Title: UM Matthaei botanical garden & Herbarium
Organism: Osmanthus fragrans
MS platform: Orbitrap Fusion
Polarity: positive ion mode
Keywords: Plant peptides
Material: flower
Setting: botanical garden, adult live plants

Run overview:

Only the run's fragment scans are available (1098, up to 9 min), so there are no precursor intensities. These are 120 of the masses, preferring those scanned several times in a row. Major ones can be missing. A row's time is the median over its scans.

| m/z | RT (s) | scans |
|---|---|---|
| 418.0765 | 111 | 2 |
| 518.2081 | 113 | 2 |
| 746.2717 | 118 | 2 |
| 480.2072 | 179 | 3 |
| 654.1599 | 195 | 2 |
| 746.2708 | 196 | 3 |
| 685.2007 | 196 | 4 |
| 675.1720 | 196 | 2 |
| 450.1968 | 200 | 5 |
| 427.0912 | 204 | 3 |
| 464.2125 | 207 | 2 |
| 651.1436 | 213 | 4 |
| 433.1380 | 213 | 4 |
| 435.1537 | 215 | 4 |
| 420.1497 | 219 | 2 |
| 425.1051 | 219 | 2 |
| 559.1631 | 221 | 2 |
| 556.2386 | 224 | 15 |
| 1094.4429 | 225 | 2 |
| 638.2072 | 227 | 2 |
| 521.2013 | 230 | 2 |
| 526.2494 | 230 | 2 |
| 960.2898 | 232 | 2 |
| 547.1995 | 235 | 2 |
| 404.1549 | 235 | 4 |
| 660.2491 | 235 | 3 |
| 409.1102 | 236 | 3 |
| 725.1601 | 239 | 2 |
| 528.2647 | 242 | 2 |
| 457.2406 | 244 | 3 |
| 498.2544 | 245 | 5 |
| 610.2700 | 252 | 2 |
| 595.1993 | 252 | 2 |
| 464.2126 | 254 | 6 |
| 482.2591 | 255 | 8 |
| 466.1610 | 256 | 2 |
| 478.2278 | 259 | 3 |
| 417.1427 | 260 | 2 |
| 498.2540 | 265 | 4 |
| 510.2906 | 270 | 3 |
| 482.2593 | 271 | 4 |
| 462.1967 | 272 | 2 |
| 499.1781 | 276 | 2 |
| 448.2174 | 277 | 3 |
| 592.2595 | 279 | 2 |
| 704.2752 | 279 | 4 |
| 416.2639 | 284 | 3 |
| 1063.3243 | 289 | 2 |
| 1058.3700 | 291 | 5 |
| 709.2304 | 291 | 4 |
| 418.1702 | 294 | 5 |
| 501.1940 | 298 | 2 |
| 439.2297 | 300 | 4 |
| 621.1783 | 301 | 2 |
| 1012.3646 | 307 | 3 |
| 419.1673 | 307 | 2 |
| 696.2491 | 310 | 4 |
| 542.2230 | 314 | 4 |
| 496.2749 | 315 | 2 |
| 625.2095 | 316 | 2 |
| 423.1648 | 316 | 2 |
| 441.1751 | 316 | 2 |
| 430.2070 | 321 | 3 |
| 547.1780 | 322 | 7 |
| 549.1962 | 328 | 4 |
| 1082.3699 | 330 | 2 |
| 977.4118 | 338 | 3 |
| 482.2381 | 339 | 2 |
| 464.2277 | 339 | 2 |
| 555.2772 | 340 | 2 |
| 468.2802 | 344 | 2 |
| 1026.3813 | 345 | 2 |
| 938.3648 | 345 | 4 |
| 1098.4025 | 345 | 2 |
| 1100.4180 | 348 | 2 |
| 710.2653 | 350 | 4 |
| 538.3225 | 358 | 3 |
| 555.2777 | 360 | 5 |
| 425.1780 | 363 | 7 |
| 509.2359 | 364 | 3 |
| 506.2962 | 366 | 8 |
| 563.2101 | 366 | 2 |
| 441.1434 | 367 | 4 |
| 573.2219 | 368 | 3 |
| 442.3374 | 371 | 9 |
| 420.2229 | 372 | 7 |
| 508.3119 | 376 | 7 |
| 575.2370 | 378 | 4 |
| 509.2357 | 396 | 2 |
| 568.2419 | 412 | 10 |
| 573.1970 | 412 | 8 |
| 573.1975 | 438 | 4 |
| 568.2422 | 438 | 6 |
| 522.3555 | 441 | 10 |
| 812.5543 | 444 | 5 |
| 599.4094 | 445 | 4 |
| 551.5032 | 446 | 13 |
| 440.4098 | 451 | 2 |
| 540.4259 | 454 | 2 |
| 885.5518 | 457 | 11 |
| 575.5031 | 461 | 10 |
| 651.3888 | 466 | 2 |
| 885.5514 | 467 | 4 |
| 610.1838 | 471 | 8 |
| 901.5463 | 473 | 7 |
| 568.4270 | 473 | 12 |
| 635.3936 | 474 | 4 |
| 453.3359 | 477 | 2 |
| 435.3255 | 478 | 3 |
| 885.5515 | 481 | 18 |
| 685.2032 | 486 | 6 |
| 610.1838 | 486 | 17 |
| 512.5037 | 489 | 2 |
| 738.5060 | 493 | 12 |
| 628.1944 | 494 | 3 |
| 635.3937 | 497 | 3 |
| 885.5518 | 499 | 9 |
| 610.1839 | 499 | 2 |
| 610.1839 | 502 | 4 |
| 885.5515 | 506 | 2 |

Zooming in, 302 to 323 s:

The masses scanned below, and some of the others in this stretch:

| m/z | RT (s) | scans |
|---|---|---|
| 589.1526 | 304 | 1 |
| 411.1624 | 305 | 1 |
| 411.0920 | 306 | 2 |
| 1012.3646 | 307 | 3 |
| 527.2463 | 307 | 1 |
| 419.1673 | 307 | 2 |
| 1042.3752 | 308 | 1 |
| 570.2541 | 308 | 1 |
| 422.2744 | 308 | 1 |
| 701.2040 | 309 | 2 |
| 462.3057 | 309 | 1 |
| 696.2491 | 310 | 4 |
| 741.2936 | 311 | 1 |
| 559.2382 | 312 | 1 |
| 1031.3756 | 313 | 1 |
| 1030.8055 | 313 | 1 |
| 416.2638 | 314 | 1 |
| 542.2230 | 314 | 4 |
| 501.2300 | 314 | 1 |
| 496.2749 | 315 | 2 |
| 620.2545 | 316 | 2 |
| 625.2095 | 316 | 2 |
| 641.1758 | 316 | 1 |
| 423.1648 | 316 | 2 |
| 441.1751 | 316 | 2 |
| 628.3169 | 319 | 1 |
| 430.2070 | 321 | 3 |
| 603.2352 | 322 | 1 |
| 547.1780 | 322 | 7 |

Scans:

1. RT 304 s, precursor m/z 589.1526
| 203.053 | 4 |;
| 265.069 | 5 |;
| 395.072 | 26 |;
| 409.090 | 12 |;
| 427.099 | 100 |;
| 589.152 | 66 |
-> C26H30NaO14+; most likely C26H30O14 as [M+Na]+. No structure assigned.
Structure candidates for C26H30O14 [M+Na]+, most likely first: 24% 10-O-Caffeoyl-6-epiferetoside, COC(=O)C1=COC(OC2OC(CO)C(O)C(O)C2O)C2C(COC(=O)C=Cc3ccc(O)c(O)c3)=CC(O)C12; 76% none of these
Peaks: 203.053 = C6H12NaO6+; 395.072 = C19H16NaO8+; 409.090 = C20H18NaO8+; 427.099 = C20H20NaO9+; 589.152 = C26H30NaO14+ (precursor)

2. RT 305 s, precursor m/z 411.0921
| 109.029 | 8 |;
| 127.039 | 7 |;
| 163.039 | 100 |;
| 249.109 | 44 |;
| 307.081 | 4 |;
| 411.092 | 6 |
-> Composition C18H19O11+; not identified further.
Peaks: 109.029 = C6H5O2+; 127.039 = C6H7O3+; 163.039 = C9H7O3+; 307.081 = C15H15O7+; 411.092 = C18H19O11+ (precursor)

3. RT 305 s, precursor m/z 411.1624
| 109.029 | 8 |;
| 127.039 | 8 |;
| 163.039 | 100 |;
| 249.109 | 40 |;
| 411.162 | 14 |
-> Tentative composition C18H28NaO9+. This ion alone may not settle the call.
Peaks: 109.029 = C6H5O2+; 127.039 = C6H7O3+; 163.039 = C9H7O3+; 249.109 = C12H18NaO4+; 411.162 = C18H28NaO9+ (precursor)

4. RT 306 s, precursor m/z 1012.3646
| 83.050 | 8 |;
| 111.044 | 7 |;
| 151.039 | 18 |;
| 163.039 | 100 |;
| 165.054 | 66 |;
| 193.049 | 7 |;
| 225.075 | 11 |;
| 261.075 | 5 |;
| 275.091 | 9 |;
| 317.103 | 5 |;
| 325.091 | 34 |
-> C46H62NO24+; most likely C46H58O24 as [M+NH4]+. No structure assigned.
Peaks: 83.050 = C5H7O+; 111.044 = C6H7O2+; 151.039 = C8H7O3+; 163.039 = C9H7O3+; 165.054 = C9H9O3+; 193.049 = C10H9O4+; 225.075 = C11H13O5+; 261.075 = C14H13O5+; 275.091 = C15H15O5+; 317.103 = C17H17O6+; 325.091 = C15H17O8+

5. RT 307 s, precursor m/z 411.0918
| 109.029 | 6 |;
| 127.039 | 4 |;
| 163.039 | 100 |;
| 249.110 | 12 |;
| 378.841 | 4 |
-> Composition C18H19O11+; not identified further.
Peaks: 109.029 = C6H5O2+; 127.039 = C6H7O3+; 163.039 = C9H7O3+

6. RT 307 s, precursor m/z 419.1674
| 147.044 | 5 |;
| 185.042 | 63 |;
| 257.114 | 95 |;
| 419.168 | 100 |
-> Composition C20H28NaO8+; not identified further.
Peaks: 147.044 = C9H7O2+; 185.042 = C6H10NaO5+; 257.114 = C14H18NaO3+; 419.168 = C20H28NaO8+ (precursor)

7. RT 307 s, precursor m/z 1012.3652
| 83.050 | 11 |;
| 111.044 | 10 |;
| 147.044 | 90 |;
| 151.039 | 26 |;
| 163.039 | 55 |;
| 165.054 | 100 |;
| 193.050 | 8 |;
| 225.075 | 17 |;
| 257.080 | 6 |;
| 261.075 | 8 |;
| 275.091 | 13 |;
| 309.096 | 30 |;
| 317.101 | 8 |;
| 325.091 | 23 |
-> C46H62NO24+; most likely C46H58O24 as [M+NH4]+. No structure assigned.
Peaks: 83.050 = C5H7O+; 111.044 = C6H7O2+; 147.044 = C9H7O2+; 151.039 = C8H7O3+; 163.039 = C9H7O3+; 165.054 = C9H9O3+; 193.050 = C10H9O4+; 225.075 = C11H13O5+; 257.080 = C15H13O4+; 261.075 = C14H13O5+; 275.091 = C15H15O5+; 309.096 = C15H17O7+; 317.101 = C17H17O6+; 325.091 = C15H17O8+

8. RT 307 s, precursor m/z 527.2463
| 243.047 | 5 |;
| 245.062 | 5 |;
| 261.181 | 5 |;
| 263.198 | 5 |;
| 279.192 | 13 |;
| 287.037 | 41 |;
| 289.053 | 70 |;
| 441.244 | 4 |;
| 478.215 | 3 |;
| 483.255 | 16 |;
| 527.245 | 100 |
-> C24H40NaO11+; most likely C24H40O11 as [M+Na]+. No structure assigned.
Peaks: 243.047 = C8H12NaO7+; 245.062 = C8H14NaO7+; 263.198 = C15H28NaO2+; 279.192 = C15H28NaO3+; 287.037 = C9H12NaO9+; 289.053 = C9H14NaO9+; 483.255 = C23H40NaO9+ loss of CO2; 527.245 = C24H40NaO11+ (precursor)

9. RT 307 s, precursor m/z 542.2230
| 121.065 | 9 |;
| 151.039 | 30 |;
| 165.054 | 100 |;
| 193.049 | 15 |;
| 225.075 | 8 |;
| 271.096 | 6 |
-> Tentatively Ligstroside, CC=C1C(OC2OC(CO)C(O)C(O)C2O)OC=C(C(=O)OC)C1CC(=O)OCCc1ccc(O)cc1 or a related isomer (C25H32O12, [M+NH4]+). Class: Prenol lipids.
Structure candidates for C25H32O12 [M+NH4]+, most likely first: 24% Ligstroside, CC=C1C(OC2OC(CO)C(O)C(O)C2O)OC=C(C(=O)OC)C1CC(=O)OCCc1ccc(O)cc1; 9% CC=C1C(OC2OC(CO)C(O)C(O)C2O)OC=C(C(=O)OC)C1CC(=O)Oc1ccc(CCO)cc1; 67% none of these
Peaks: 121.065 = C8H9O+; 151.039 = C8H7O3+; 165.054 = C9H9O3+; 193.049 = C10H9O4+; 225.075 = C11H13O5+; 271.096 = C16H15O4+

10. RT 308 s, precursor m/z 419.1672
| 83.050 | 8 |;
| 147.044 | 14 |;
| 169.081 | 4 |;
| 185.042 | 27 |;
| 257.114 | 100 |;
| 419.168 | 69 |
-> Composition C20H28NaO8+; not identified further.
Peaks: 83.050 = C5H7O+; 147.044 = C9H7O2+; 185.042 = C6H10NaO5+; 257.114 = C14H18NaO3+; 419.168 = C20H28NaO8+ (precursor)

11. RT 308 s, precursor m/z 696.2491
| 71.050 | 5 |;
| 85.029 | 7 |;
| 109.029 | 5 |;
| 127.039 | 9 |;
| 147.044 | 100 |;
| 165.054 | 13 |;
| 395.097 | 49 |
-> C32H42NO16+; most likely C32H38O16 as [M+NH4]+. No structure assigned. Class: Cinnamic acids and derivatives.
Peaks: 71.050 = C4H7O+; 85.029 = C4H5O2+; 109.029 = C6H5O2+; 127.039 = C6H7O3+; 147.044 = C9H7O2+; 165.054 = C9H9O3+; 395.097 = C18H19O10+

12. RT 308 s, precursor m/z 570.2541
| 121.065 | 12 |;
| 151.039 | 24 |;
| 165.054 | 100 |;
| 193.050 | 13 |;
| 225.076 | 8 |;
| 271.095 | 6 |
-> C27H40NO12+; most likely C27H36O12 as [M+NH4]+. No structure assigned.
Structure candidates for C27H36O12 [M+NH4]+, most likely first: 9% CC=C1C(OC2CC(CO)C(O)C(O)C2O)OC=C(C(=O)OC)C1CC(=O)OCC(OC)c1ccc(O)cc1 (in silico); 4% CC=C1C(OC2CC(CO)C(O)C(O)C2O)OC=C(C(=O)OC)C1CC(=O)OCCc1ccc(OC)c(O)c1 (in silico); 87% none of these
Peaks: 121.065 = C8H9O+; 151.039 = C8H7O3+; 165.054 = C9H9O3+; 193.050 = C10H9O4+; 225.076 = C11H13O5+; 271.095 = C16H15O4+

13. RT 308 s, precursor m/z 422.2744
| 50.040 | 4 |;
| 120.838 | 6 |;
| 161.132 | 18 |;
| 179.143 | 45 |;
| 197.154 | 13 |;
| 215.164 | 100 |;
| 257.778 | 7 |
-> Candidate ion formulas, none certain: C20H40NO8+ 0.83. Top candidate: [M+NH4]+ of C20H36O8. Assuming C20H40NO8+: peaks explained: 215.164 C12H23O3+, 197.154 C12H21O2+, 179.143 C12H19O+, 161.132 C12H17+.

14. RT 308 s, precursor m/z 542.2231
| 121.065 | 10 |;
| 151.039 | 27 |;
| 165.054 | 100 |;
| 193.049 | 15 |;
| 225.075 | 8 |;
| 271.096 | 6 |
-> Tentatively Ligstroside, CC=C1C(OC2OC(CO)C(O)C(O)C2O)OC=C(C(=O)OC)C1CC(=O)OCCc1ccc(O)cc1 or a related isomer (C25H32O12, [M+NH4]+). Class: Prenol lipids.
Structure candidates for C25H32O12 [M+NH4]+, most likely first: 24% Ligstroside, CC=C1C(OC2OC(CO)C(O)C(O)C2O)OC=C(C(=O)OC)C1CC(=O)OCCc1ccc(O)cc1; 9% CC=C1C(OC2OC(CO)C(O)C(O)C2O)OC=C(C(=O)OC)C1CC(=O)Oc1ccc(CCO)cc1; 67% none of these
Peaks: 121.065 = C8H9O+; 151.039 = C8H7O3+; 165.054 = C9H9O3+; 193.049 = C10H9O4+; 225.075 = C11H13O5+; 271.096 = C16H15O4+

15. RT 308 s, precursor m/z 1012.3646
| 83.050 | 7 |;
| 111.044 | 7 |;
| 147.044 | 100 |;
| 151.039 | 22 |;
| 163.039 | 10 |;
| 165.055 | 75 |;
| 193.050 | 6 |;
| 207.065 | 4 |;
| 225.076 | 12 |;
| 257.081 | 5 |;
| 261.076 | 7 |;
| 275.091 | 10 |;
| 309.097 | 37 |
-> C46H62NO24+; most likely C46H58O24 as [M+NH4]+. No structure assigned.
Peaks: 83.050 = C5H7O+; 111.044 = C6H7O2+; 147.044 = C9H7O2+; 151.039 = C8H7O3+; 163.039 = C9H7O3+; 165.055 = C9H9O3+; 193.050 = C10H9O4+; 207.065 = C11H11O4+; 225.076 = C11H13O5+; 257.081 = C15H13O4+; 261.076 = C14H13O5+; 275.091 = C15H15O5+; 309.097 = C15H17O7+

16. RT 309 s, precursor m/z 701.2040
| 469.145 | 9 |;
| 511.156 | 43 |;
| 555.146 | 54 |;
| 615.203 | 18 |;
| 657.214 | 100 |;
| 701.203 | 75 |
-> Elutes with scan 11, and the two masses fit one molecule, C32H38O16, as [M+NH4]+ there and [M+Na]+ here. That would make the ion C32H38NaO16+.
Peaks: 469.145 = C23H26NaO9+; 511.156 = C25H28NaO10+; 555.146 = C26H28NaO12+; 615.203 = C29H36NaO13+ loss of C3H2O3; 657.214 = C31H38NaO14+ loss of CO2; 701.203 = C32H38NaO16+ (precursor)

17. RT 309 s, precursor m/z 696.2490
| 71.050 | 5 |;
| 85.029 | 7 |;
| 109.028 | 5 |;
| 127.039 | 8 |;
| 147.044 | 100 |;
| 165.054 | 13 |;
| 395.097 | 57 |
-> C32H42NO16+; most likely C32H38O16 as [M+NH4]+. No structure assigned. Class: Cinnamic acids and derivatives.
Peaks: 71.050 = C4H7O+; 85.029 = C4H5O2+; 109.028 = C6H5O2+; 127.039 = C6H7O3+; 147.044 = C9H7O2+; 165.054 = C9H9O3+; 395.097 = C18H19O10+

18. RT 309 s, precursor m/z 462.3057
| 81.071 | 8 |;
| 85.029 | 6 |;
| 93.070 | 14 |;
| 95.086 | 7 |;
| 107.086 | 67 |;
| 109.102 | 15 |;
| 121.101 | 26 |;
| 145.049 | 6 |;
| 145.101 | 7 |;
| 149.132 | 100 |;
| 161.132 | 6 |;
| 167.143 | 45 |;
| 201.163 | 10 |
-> C23H44NO8+; most likely C23H40O8 as [M+NH4]+. No structure assigned.
Peaks: 81.071 = C6H9+; 85.029 = C4H5O2+; 93.070 = C7H9+; 95.086 = C7H11+; 107.086 = C8H11+; 109.102 = C8H13+; 121.101 = C9H13+; 145.049 = C6H9O4+; 145.101 = C11H13+; 149.132 = C11H17+; 161.132 = C12H17+; 167.143 = C11H19O+; 201.163 = C15H21+

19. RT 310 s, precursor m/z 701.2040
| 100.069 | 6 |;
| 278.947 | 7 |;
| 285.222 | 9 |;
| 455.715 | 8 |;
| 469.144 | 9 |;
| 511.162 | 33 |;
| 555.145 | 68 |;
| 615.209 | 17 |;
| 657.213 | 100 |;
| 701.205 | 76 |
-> Comes out with scan 11, and the two masses fit one molecule, C32H38O16, as [M+NH4]+ there and [M+Na]+ here. That would make the ion C32H38NaO16+.
Peaks: 555.145 = C26H28NaO12+; 657.213 = C31H38NaO14+ loss of CO2; 701.205 = C32H38NaO16+ (precursor)

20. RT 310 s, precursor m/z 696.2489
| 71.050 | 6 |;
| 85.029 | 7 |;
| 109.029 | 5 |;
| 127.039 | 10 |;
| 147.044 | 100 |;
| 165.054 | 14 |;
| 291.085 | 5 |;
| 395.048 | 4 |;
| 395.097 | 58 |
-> C32H42NO16+; most likely C32H38O16 as [M+NH4]+. No structure assigned. Class: Cinnamic acids and derivatives.
Peaks: 71.050 = C4H7O+; 85.029 = C4H5O2+; 109.029 = C6H5O2+; 127.039 = C6H7O3+; 147.044 = C9H7O2+; 165.054 = C9H9O3+; 291.085 = C15H15O6+; 395.097 = C18H19O10+

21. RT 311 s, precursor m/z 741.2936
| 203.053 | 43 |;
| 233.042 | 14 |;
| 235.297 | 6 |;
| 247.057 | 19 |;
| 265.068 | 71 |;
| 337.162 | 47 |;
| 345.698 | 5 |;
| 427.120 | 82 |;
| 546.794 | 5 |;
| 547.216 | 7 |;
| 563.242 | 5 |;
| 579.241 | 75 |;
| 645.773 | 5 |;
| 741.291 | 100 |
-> C33H50NaO17+; most likely C33H50O17 as [M+Na]+. No structure assigned. Class: Prenol lipids.
Structure candidates for C33H50O17 [M+Na]+, most likely first: 11% CC=C1C(OC2OC(CO)C(O)C(O)C2O)OC=C(C(=O)OC)C1CC(=O)OCC=C(C)CCC=C(C)COC1OC(CO)C(O)C(O)C1O (in silico); 89% none of these
Peaks: 203.053 = C6H12NaO6+; 233.042 = C10H10NaO5+; 247.057 = C11H12NaO5+; 265.068 = C11H14NaO6+; 337.162 = C16H26NaO6+; 427.120 = C17H24NaO11+; 547.216 = C26H36NaO11+; 579.241 = C27H40NaO12+; 741.291 = C33H50NaO17+ (precursor)

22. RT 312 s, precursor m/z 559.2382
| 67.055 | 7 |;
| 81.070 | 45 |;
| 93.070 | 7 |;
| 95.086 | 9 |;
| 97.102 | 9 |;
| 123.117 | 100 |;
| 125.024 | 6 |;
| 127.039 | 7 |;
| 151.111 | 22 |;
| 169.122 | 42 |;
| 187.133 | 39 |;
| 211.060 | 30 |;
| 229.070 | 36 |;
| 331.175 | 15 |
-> C26H39O13+; most likely C26H38O13 as [M+H]+. No structure assigned.
Peaks: 67.055 = C5H7+; 81.070 = C6H9+; 93.070 = C7H9+; 95.086 = C7H11+; 97.102 = C7H13+; 123.117 = C9H15+; 125.024 = C6H5O3+; 127.039 = C6H7O3+; 151.111 = C10H15O+; 169.122 = C10H17O2+; 187.133 = C10H19O3+; 211.060 = C10H11O5+; 229.070 = C10H13O6+; 331.175 = C16H27O7+

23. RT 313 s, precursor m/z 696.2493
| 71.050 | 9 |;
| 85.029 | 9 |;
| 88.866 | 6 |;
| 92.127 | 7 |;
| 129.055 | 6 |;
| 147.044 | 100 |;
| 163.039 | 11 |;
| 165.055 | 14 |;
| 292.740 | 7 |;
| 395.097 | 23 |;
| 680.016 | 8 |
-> C32H42NO16+; most likely C32H38O16 as [M+NH4]+. No structure assigned. Class: Cinnamic acids and derivatives.
Peaks: 71.050 = C4H7O+; 85.029 = C4H5O2+; 129.055 = C6H9O3+; 147.044 = C9H7O2+; 163.039 = C9H7O3+; 165.055 = C9H9O3+; 395.097 = C18H19O10+

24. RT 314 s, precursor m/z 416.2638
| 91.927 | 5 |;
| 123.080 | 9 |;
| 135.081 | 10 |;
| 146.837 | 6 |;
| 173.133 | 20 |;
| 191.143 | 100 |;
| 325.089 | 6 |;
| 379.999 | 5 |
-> Tentative composition C21H38NO7+.
Structure candidates for C21H34O7 [M+NH4]+, most likely first: 12% CC(=O)OC1C(O)C2C(C)(C)CCC(O)C2(C)C2(O)C(=O)CC(C)(C)OC12C; 6% CC(=O)OC1C(O)C2(C)OC(C)(C)CC(=O)C2(O)C2(C)C(O)CCC(C)(C)C12; 4% Cc1cc(C(C)CC(=O)OC(O)COCCOCCO)cc(C(C)(C)C)c1O; 78% none of these
Peaks: 123.080 = C8H11O+; 135.081 = C9H11O+; 173.133 = C13H17+; 191.143 = C13H19O+

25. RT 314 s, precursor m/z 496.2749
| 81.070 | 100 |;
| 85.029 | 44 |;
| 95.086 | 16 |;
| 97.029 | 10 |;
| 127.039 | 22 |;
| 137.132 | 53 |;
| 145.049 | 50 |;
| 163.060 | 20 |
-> Tentatively Jasminoside N, CC(C)=CCCC(C)=CCOC1OC(COC2OC(CO)C(O)C(O)C2O)C(O)C(O)C1O or a related isomer (C22H38O11, [M+NH4]+). Class: Prenol lipids.
Structure candidates for C22H38O11 [M+NH4]+, most likely first: 12% Jasminoside N, CC(C)=CCCC(C)=CCOC1OC(COC2OC(CO)C(O)C(O)C2O)C(O)C(O)C1O; 9% C=CC(C)(CCC=C(C)C)OC1OC(CO)C(OC2OC(CO)C(O)C(O)C2O)C(O)C1O; 6% CC(C)=CCCC(C)=CCOC1OC(CO)C(OC2OC(CO)C(O)C(O)C2O)C(O)C1O; 3% C=CC(C)(CCC=C(C)C)OC1OC(COC2OC(CO)C(O)C(O)C2O)C(O)C(O)C1O (in silico); 70% none of these
Peaks: 81.070 = C6H9+; 85.029 = C4H5O2+; 95.086 = C7H11+; 97.029 = C5H5O2+; 127.039 = C6H7O3+; 137.132 = C10H17+; 145.049 = C6H9O4+; 163.060 = C6H11O5+

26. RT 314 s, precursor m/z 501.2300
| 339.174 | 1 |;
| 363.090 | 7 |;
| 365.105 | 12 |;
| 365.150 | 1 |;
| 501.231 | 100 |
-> Appears at about the same time as scan 25, and together they fit one molecule, C22H38O11, as [M+NH4]+ there and [M+Na]+ here. So this ion is probably C22H38NaO11+.
Peaks: 363.090 = C12H20NaO11+; 365.105 = C12H22NaO11+; 501.231 = C22H38NaO11+ (precursor)

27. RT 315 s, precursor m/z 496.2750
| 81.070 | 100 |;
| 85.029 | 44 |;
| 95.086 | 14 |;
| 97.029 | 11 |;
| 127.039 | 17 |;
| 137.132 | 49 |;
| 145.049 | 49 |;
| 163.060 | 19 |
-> Tentatively Jasminoside N, CC(C)=CCCC(C)=CCOC1OC(COC2OC(CO)C(O)C(O)C2O)C(O)C(O)C1O or a related isomer (C22H38O11, [M+NH4]+). Class: Prenol lipids.
Structure candidates for C22H38O11 [M+NH4]+, most likely first: 12% Jasminoside N, CC(C)=CCCC(C)=CCOC1OC(COC2OC(CO)C(O)C(O)C2O)C(O)C(O)C1O; 9% C=CC(C)(CCC=C(C)C)OC1OC(CO)C(OC2OC(CO)C(O)C(O)C2O)C(O)C1O; 6% CC(C)=CCCC(C)=CCOC1OC(CO)C(OC2OC(CO)C(O)C(O)C2O)C(O)C1O; 3% C=CC(C)(CCC=C(C)C)OC1OC(COC2OC(CO)C(O)C(O)C2O)C(O)C(O)C1O (in silico); 70% none of these
Peaks: 81.070 = C6H9+; 85.029 = C4H5O2+; 95.086 = C7H11+; 97.029 = C5H5O2+; 127.039 = C6H7O3+; 137.132 = C10H17+; 145.049 = C6H9O4+; 163.060 = C6H11O5+

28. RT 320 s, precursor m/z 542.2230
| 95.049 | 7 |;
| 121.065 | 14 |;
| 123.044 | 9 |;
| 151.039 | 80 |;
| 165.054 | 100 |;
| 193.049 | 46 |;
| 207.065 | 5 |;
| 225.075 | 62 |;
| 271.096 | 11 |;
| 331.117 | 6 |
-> Tentatively Ligstroside, CC=C1C(OC2OC(CO)C(O)C(O)C2O)OC=C(C(=O)OC)C1CC(=O)OCCc1ccc(O)cc1 or a related isomer (C25H32O12, [M+NH4]+). Class: Prenol lipids.
Structure candidates for C25H32O12 [M+NH4]+, most likely first: 24% Ligstroside, CC=C1C(OC2OC(CO)C(O)C(O)C2O)OC=C(C(=O)OC)C1CC(=O)OCCc1ccc(O)cc1; 9% CC=C1C(OC2OC(CO)C(O)C(O)C2O)OC=C(C(=O)OC)C1CC(=O)Oc1ccc(CCO)cc1; 67% none of these
Peaks: 95.049 = C6H7O+; 121.065 = C8H9O+; 123.044 = C7H7O2+; 151.039 = C8H7O3+; 165.054 = C9H9O3+; 193.049 = C10H9O4+; 207.065 = C11H11O4+; 225.075 = C11H13O5+; 271.096 = C16H15O4+; 331.117 = C18H19O6+

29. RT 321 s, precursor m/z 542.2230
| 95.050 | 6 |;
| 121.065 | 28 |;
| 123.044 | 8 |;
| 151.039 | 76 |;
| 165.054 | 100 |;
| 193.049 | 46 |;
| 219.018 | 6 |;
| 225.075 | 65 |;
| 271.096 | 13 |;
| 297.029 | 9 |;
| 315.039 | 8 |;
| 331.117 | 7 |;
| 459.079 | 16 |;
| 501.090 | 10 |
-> Tentatively Ligstroside, CC=C1C(OC2OC(CO)C(O)C(O)C2O)OC=C(C(=O)OC)C1CC(=O)OCCc1ccc(O)cc1 or a related isomer (C25H32O12, [M+NH4]+). Class: Prenol lipids.
Structure candidates for C25H32O12 [M+NH4]+, most likely first: 24% Ligstroside, CC=C1C(OC2OC(CO)C(O)C(O)C2O)OC=C(C(=O)OC)C1CC(=O)OCCc1ccc(O)cc1; 9% CC=C1C(OC2OC(CO)C(O)C(O)C2O)OC=C(C(=O)OC)C1CC(=O)Oc1ccc(CCO)cc1; 67% none of these
Peaks: 95.050 = C6H7O+; 121.065 = C8H9O+; 123.044 = C7H7O2+; 151.039 = C8H7O3+; 165.054 = C9H9O3+; 193.049 = C10H9O4+; 225.075 = C11H13O5+; 271.096 = C16H15O4+; 331.117 = C18H19O6+

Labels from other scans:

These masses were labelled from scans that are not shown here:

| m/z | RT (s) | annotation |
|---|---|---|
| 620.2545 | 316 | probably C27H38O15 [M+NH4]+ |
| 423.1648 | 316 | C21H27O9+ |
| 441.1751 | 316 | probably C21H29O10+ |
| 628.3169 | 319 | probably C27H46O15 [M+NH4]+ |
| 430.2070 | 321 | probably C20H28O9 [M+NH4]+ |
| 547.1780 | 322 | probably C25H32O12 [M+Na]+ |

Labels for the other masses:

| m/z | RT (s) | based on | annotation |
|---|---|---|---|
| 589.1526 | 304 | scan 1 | probably C26H30O14 [M+Na]+ |
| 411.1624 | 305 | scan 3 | tentatively C18H28NaO9+ |
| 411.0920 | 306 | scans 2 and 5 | C18H19O11+ |
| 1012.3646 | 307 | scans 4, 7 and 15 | probably C46H58O24 [M+NH4]+ |
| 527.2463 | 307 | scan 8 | probably C24H40O11 [M+Na]+ |
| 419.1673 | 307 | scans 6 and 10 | C20H28NaO8+ |
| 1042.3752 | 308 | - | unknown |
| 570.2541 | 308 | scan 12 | probably C27H36O12 [M+NH4]+ |
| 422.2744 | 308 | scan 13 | unknown |
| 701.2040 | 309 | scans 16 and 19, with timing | probably [M+Na]+ of the molecule that gives 696.2491 (C32H38O16) |
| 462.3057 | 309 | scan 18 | probably C23H40O8 [M+NH4]+ |
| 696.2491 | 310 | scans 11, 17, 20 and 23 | probably C32H38O16 [M+NH4]+ |
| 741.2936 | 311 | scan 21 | probably C33H50O17 [M+Na]+ |
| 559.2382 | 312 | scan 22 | probably C26H38O13 [M+H]+ |
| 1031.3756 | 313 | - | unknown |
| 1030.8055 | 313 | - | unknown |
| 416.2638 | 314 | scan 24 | tentatively C21H38NO7+ |
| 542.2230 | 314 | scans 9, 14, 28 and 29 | tentatively Ligstroside or an isomer, C25H32O12 [M+NH4]+ |
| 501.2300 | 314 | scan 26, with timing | probably [M+Na]+ of the molecule that gives 496.2749 (tentatively Jasminoside N or an isomer) |
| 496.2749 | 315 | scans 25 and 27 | tentatively Jasminoside N or an isomer, C22H38O11 [M+NH4]+ |
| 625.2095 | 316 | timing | probably [M+Na]+ of the molecule that gives 620.2545 (C27H38O15) |
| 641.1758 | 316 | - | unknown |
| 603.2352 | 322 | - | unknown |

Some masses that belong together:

- At 310 s, 2 masses probably come from one molecule, C32H38O16: 696.2491 [M+NH4]+ and 701.2040 [M+Na]+.
- At 315 s, 2 masses probably come from one molecule, tentatively Jasminoside N or an isomer (C22H38O11): 496.2749 [M+NH4]+ and 501.2300 [M+Na]+.
- At 316 s, 2 masses probably come from one molecule, C27H38O15: 620.2545 [M+NH4]+ and 625.2095 [M+Na]+.